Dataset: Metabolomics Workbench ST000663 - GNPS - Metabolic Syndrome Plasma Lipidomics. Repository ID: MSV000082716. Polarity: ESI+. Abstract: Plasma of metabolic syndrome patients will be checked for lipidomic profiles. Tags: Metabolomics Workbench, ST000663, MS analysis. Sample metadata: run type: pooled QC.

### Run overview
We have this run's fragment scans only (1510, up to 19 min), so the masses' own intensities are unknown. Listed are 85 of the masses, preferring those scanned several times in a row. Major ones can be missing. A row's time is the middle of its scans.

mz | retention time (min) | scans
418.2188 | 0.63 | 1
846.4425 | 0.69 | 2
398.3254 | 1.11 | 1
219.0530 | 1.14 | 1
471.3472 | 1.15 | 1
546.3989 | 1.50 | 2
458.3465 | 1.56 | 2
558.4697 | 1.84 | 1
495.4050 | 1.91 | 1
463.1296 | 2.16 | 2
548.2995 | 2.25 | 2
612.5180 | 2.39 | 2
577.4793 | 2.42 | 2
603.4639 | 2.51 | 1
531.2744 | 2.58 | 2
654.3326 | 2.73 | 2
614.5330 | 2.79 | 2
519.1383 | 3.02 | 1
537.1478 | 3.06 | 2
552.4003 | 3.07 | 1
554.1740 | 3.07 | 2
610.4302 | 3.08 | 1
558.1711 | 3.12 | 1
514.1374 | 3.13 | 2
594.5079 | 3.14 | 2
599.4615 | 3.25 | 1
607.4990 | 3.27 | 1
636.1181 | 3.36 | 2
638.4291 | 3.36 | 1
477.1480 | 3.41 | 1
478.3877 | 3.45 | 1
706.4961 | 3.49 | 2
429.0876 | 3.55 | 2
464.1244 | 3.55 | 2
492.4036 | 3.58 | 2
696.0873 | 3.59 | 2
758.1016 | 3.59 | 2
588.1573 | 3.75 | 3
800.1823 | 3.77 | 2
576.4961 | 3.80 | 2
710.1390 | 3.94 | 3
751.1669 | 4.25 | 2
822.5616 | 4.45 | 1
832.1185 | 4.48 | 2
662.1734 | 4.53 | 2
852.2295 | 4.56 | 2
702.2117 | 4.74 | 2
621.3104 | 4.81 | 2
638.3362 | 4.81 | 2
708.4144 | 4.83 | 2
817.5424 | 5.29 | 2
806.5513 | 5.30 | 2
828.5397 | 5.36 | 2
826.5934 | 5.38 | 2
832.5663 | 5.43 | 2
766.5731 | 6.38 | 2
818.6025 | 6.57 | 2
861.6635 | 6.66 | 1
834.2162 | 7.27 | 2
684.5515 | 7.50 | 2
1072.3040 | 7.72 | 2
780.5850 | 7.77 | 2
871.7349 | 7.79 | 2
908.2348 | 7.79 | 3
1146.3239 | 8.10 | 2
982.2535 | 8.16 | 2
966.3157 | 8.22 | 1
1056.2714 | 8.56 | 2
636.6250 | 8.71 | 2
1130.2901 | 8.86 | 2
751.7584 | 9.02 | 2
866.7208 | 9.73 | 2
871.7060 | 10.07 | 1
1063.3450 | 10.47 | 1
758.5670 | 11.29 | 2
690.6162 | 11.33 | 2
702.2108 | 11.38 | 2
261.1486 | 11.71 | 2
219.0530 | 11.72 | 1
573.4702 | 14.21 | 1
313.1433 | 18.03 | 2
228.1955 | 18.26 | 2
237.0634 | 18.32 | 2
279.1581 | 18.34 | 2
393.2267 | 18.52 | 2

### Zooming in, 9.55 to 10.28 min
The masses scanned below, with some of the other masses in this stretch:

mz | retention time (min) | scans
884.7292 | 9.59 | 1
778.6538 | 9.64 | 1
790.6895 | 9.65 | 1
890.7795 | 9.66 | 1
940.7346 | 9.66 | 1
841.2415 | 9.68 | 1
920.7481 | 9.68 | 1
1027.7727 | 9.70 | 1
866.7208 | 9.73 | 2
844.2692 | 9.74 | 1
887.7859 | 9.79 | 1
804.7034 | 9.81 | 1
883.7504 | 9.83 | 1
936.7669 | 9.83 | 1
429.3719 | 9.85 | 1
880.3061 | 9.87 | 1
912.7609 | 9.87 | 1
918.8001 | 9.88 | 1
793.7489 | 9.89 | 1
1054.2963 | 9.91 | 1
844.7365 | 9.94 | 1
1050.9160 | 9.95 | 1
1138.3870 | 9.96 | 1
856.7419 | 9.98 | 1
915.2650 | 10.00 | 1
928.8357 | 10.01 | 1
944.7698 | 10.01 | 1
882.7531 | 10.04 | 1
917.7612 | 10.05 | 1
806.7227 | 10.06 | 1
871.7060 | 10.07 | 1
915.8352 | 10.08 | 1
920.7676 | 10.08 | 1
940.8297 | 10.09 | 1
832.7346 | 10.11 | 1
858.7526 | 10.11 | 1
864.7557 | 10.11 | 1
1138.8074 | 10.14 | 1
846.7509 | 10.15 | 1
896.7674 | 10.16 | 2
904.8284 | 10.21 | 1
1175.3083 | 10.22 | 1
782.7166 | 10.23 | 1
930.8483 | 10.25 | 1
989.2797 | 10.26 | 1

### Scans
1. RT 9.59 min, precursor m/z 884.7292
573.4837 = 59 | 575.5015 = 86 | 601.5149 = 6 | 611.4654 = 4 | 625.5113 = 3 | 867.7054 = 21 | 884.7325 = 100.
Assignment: Best ion formula, uncertain: C55H98NO7+.
Fragment ions:
573.4837 C37H65O4+
575.5015 C37H67O4+
601.5149 C39H69O4+
611.4654 C39H63O5+
867.7054 C55H95O7+ loss of NH3
884.7325 precursor

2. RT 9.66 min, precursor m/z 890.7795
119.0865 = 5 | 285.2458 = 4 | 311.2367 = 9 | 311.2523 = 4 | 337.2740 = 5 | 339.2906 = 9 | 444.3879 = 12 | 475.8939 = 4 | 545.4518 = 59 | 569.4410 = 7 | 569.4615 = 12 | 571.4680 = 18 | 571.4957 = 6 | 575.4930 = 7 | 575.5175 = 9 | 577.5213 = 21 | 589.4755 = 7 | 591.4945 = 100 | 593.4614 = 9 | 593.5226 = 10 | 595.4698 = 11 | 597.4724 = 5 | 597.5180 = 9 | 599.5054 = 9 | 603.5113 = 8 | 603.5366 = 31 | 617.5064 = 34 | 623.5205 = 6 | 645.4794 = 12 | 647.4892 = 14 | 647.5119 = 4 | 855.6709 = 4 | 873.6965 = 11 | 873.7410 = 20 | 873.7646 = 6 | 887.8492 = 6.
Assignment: Likely formula C55H100O7 ([M+NH4]+, ion C55H104NO7+).

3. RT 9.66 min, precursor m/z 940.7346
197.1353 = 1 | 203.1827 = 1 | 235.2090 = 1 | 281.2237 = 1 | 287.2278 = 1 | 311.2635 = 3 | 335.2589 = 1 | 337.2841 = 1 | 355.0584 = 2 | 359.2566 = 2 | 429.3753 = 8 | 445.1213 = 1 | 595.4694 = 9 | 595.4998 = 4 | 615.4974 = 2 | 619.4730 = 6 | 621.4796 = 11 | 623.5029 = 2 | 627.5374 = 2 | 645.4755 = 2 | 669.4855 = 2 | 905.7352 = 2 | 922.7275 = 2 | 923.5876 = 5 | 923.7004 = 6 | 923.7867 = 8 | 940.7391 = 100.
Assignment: Best ion formula, uncertain: C61H98NO6+. Estimated probability 0.85. Class: Glycerolipids.
Fragment ions:
335.2589 C21H35O3+
359.2566 C23H35O3+
429.3753 C29H49O2+
595.4694 C39H63O4+
595.4998 C39H65NO3+•
615.4974 C39H67O5+
619.4730 C41H63O4+
621.4796 C40H63NO4+•
623.5029 C41H67O4+
645.4755 C42H63NO4+•
669.4855 C45H65O4+
922.7275 C61H96NO5+ loss of H2O
940.7391 precursor

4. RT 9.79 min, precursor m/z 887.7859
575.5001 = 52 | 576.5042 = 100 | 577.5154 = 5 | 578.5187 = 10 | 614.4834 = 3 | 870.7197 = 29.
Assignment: The ion is C56H104NO6+. The selected precursor is its M+1 isotope peak.

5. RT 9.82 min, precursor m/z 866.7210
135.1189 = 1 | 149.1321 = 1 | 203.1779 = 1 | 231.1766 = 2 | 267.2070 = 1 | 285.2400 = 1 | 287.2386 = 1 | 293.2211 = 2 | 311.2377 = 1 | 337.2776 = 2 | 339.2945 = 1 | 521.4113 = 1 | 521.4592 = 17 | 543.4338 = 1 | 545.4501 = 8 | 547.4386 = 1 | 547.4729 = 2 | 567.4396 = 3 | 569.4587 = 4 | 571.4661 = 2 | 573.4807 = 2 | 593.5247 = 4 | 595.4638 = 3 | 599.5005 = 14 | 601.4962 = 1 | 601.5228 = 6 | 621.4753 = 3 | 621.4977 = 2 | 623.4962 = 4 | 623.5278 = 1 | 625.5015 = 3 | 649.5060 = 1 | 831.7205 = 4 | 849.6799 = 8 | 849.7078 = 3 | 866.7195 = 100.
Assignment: The ion is C55H96NO6+. Estimated probability 0.97. Class: Glycerolipids.
Fragment ions:
149.1321 C11H17+
203.1779 C15H23+
287.2386 C20H31O+
311.2377 C22H31O+
337.2776 C24H35N+•
547.4729 C35H63O4+
567.4396 C37H59O4+
569.4587 C37H61O4+
593.5247 C41H69O2+
599.5005 C39H67O4+
621.4753 C40H63NO4+•
621.4977 C37H67NO6+•
866.7195 precursor

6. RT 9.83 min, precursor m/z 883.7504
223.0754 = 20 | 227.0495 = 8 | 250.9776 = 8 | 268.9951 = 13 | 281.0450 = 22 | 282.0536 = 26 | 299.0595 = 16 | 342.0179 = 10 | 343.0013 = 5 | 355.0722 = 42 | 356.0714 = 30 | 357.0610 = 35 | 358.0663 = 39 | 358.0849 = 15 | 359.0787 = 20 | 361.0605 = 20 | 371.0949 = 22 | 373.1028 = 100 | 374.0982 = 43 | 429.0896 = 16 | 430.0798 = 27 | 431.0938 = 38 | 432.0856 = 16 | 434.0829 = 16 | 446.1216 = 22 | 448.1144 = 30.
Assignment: Best ion formula, uncertain: C55H99N2O6+. This ion alone may not settle the call.

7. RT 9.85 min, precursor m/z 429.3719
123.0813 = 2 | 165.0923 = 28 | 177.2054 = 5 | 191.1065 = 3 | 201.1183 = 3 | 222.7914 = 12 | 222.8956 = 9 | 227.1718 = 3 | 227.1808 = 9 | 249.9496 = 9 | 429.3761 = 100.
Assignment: Best ion formula, uncertain: C29H49O2+.

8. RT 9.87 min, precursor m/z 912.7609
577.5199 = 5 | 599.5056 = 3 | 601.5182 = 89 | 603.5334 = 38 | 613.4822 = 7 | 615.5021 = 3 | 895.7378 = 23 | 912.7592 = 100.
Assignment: Best ion formula, uncertain: C57H102NO7+.
Fragment ions:
577.5199 C37H69O4+
601.5182 C39H69O4+
603.5334 C39H71O4+
613.4822 C39H65O5+
895.7378 C57H99O7+ loss of NH3
912.7592 precursor

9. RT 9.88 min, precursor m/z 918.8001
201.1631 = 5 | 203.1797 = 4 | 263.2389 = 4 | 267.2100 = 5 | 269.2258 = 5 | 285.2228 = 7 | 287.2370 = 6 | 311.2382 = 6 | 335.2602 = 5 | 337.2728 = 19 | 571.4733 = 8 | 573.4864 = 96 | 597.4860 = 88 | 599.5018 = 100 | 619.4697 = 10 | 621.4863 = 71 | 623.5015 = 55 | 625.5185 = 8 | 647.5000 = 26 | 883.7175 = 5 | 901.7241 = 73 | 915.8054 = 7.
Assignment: Best ion formula, uncertain: C57H108NO7+.

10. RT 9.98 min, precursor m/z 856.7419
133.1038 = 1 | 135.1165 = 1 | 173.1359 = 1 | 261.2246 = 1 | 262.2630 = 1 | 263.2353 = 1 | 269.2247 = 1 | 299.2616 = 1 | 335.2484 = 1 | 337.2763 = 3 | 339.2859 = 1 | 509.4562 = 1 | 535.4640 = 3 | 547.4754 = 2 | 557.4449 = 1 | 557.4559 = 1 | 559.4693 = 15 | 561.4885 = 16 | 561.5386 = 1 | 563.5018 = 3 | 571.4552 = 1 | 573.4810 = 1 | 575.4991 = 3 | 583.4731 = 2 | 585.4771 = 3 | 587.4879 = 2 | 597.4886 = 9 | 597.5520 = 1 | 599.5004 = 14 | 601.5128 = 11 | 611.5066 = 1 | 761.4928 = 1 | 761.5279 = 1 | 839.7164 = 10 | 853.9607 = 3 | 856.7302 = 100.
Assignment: Best ion formula, uncertain: C54H98NO6+.
Fragment ions:
263.2353 C18H31O+
269.2247 C20H29+
337.2763 C24H35N+•
547.4754 C35H63O4+
557.4559 C36H61O4+
559.4693 C36H63O4+
561.4885 C36H65O4+
563.5018 C36H67O4+
575.4991 C37H67O4+
583.4731 C38H63O4+
585.4771 C37H63NO4+•
597.4886 C39H65O4+
599.5004 C39H67O4+
611.5066 C40H67O4+
839.7164 C54H95O6+ loss of NH3
856.7302 precursor

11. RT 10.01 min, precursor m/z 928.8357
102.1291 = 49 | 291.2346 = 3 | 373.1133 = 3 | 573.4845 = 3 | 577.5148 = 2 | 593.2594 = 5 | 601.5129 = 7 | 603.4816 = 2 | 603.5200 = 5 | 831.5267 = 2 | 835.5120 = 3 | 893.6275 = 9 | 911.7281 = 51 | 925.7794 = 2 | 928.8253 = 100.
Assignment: Best ion formula, uncertain: C59H110NO6+. A better scan would help confirm this.

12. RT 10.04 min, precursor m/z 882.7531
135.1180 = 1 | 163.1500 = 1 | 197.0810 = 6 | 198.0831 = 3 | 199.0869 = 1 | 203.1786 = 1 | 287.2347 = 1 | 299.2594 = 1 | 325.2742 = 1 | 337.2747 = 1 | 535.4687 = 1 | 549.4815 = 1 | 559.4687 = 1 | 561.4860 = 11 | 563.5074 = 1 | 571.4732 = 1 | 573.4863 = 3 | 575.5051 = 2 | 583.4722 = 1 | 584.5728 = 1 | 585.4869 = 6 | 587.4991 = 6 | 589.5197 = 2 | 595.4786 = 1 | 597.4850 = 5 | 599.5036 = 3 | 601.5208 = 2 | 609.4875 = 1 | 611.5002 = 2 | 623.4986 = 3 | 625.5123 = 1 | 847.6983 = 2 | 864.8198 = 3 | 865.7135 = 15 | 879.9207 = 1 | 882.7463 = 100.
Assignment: Precursor ion composition C56H100NO6+; no structure assigned.
Fragment ions:
197.0810 C10H13O4+
203.1786 C15H23+
299.2594 C18H35O3+
325.2742 C20H37O3+
337.2747 C21H37O3+
535.4687 C34H63O4+
559.4687 C36H63O4+
561.4860 C36H65O4+
573.4863 C37H65O4+
575.5051 C37H67O4+
583.4722 C38H63O4+
585.4869 C38H65O4+
587.4991 C38H67O4+
589.5197 C38H69O4+
597.4850 C39H65O4+
599.5036 C39H67O4+
601.5208 C39H69O4+
609.4875 C40H65O4+
611.5002 C40H67O4+
623.4986 C41H67O4+
882.7463 precursor

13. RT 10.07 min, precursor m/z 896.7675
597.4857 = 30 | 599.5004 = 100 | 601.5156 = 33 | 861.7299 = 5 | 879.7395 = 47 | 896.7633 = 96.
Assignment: Level 3: TG 54:6 | C57H98O6 | [M+NH4]+. Sum composition; the individual chains are not resolved.
Fragment ions:
597.4857 C39H65O4+
599.5004 C39H67O4+
601.5156 C39H69O4+
861.7299 C57H97O5+ loss of H2O + NH3
879.7395 C57H99O6+ loss of NH3
896.7633 precursor

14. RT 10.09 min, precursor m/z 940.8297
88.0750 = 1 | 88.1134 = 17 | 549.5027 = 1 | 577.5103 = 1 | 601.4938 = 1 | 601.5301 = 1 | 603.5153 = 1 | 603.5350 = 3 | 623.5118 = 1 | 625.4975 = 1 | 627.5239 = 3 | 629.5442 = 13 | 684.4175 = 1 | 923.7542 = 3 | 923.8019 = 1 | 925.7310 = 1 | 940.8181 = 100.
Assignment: The ion is C60H110NO6+. A better scan would help confirm this.

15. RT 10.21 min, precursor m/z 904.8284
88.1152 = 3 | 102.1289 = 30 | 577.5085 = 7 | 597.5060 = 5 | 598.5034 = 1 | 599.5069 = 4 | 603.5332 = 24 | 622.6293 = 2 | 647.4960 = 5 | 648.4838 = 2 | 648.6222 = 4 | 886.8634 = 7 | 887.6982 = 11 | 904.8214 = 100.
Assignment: Best ion formula, uncertain: C57H110NO6+. Estimated probability 0.80. Class: Glycerolipids.
Fragment ions:
577.5085 C36H67NO4+•
597.5060 C36H69O6+
598.5034 C35H68NO6+
603.5332 C39H71O4+

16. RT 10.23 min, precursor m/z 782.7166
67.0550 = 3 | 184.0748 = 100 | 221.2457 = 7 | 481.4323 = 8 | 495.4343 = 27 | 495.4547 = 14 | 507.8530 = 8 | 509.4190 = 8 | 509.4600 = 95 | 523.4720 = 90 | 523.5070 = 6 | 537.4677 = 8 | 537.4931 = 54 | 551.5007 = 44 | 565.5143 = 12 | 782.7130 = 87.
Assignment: Level 4: C48H96NO6+.
Fragment ions:
509.4600 C32H61O4+
523.4720 C33H63O4+
523.5070 C34H67O3+
551.5007 C35H67O4+

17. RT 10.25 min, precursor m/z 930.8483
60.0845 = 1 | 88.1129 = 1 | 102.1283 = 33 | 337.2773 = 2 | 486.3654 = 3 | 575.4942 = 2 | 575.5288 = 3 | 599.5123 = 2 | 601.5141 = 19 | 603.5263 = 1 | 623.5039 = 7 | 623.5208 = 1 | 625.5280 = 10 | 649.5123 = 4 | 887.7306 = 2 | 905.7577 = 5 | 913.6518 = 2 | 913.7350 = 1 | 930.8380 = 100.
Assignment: Best ion formula, uncertain: C59H112NO6+. Estimated probability 0.87. Class: Glycerolipids.

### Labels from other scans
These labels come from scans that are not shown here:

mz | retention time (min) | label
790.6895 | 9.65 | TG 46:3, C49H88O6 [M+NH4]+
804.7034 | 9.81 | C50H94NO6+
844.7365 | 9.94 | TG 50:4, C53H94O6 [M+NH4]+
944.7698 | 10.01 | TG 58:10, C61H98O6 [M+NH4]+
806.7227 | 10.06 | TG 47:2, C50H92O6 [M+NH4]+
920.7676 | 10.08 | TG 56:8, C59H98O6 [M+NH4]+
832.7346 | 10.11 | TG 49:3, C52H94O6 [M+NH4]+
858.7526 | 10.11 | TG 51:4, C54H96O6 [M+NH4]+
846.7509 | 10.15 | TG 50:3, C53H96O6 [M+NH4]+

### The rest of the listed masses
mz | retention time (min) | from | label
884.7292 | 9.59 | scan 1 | tentatively C55H98NO7+
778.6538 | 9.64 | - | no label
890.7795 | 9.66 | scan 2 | probably C55H100O7 [M+NH4]+
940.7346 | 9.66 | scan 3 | tentatively C61H98NO6+
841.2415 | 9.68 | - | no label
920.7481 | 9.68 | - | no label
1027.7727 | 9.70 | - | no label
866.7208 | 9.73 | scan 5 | C55H96NO6+
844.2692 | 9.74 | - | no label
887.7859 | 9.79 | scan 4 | perhaps an isotope peak of C56H104NO6+
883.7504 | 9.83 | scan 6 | tentatively C55H99N2O6+
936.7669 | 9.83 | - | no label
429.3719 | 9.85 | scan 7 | tentatively C29H49O2+
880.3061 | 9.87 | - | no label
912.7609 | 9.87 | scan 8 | tentatively C57H102NO7+
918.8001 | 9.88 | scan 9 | tentatively C57H108NO7+
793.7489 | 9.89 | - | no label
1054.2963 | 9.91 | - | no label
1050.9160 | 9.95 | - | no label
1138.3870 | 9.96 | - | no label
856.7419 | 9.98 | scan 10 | tentatively C54H98NO6+
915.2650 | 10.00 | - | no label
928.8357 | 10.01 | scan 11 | tentatively C59H110NO6+
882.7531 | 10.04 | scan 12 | C56H100NO6+
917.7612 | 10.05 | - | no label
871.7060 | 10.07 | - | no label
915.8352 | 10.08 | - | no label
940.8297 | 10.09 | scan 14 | probably C60H110NO6+
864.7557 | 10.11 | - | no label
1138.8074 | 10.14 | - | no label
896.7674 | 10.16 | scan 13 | TG 54:6, C57H98O6 [M+NH4]+
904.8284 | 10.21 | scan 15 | tentatively C57H110NO6+
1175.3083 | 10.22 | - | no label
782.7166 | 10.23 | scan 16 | C48H96NO6+
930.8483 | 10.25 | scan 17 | tentatively C59H112NO6+
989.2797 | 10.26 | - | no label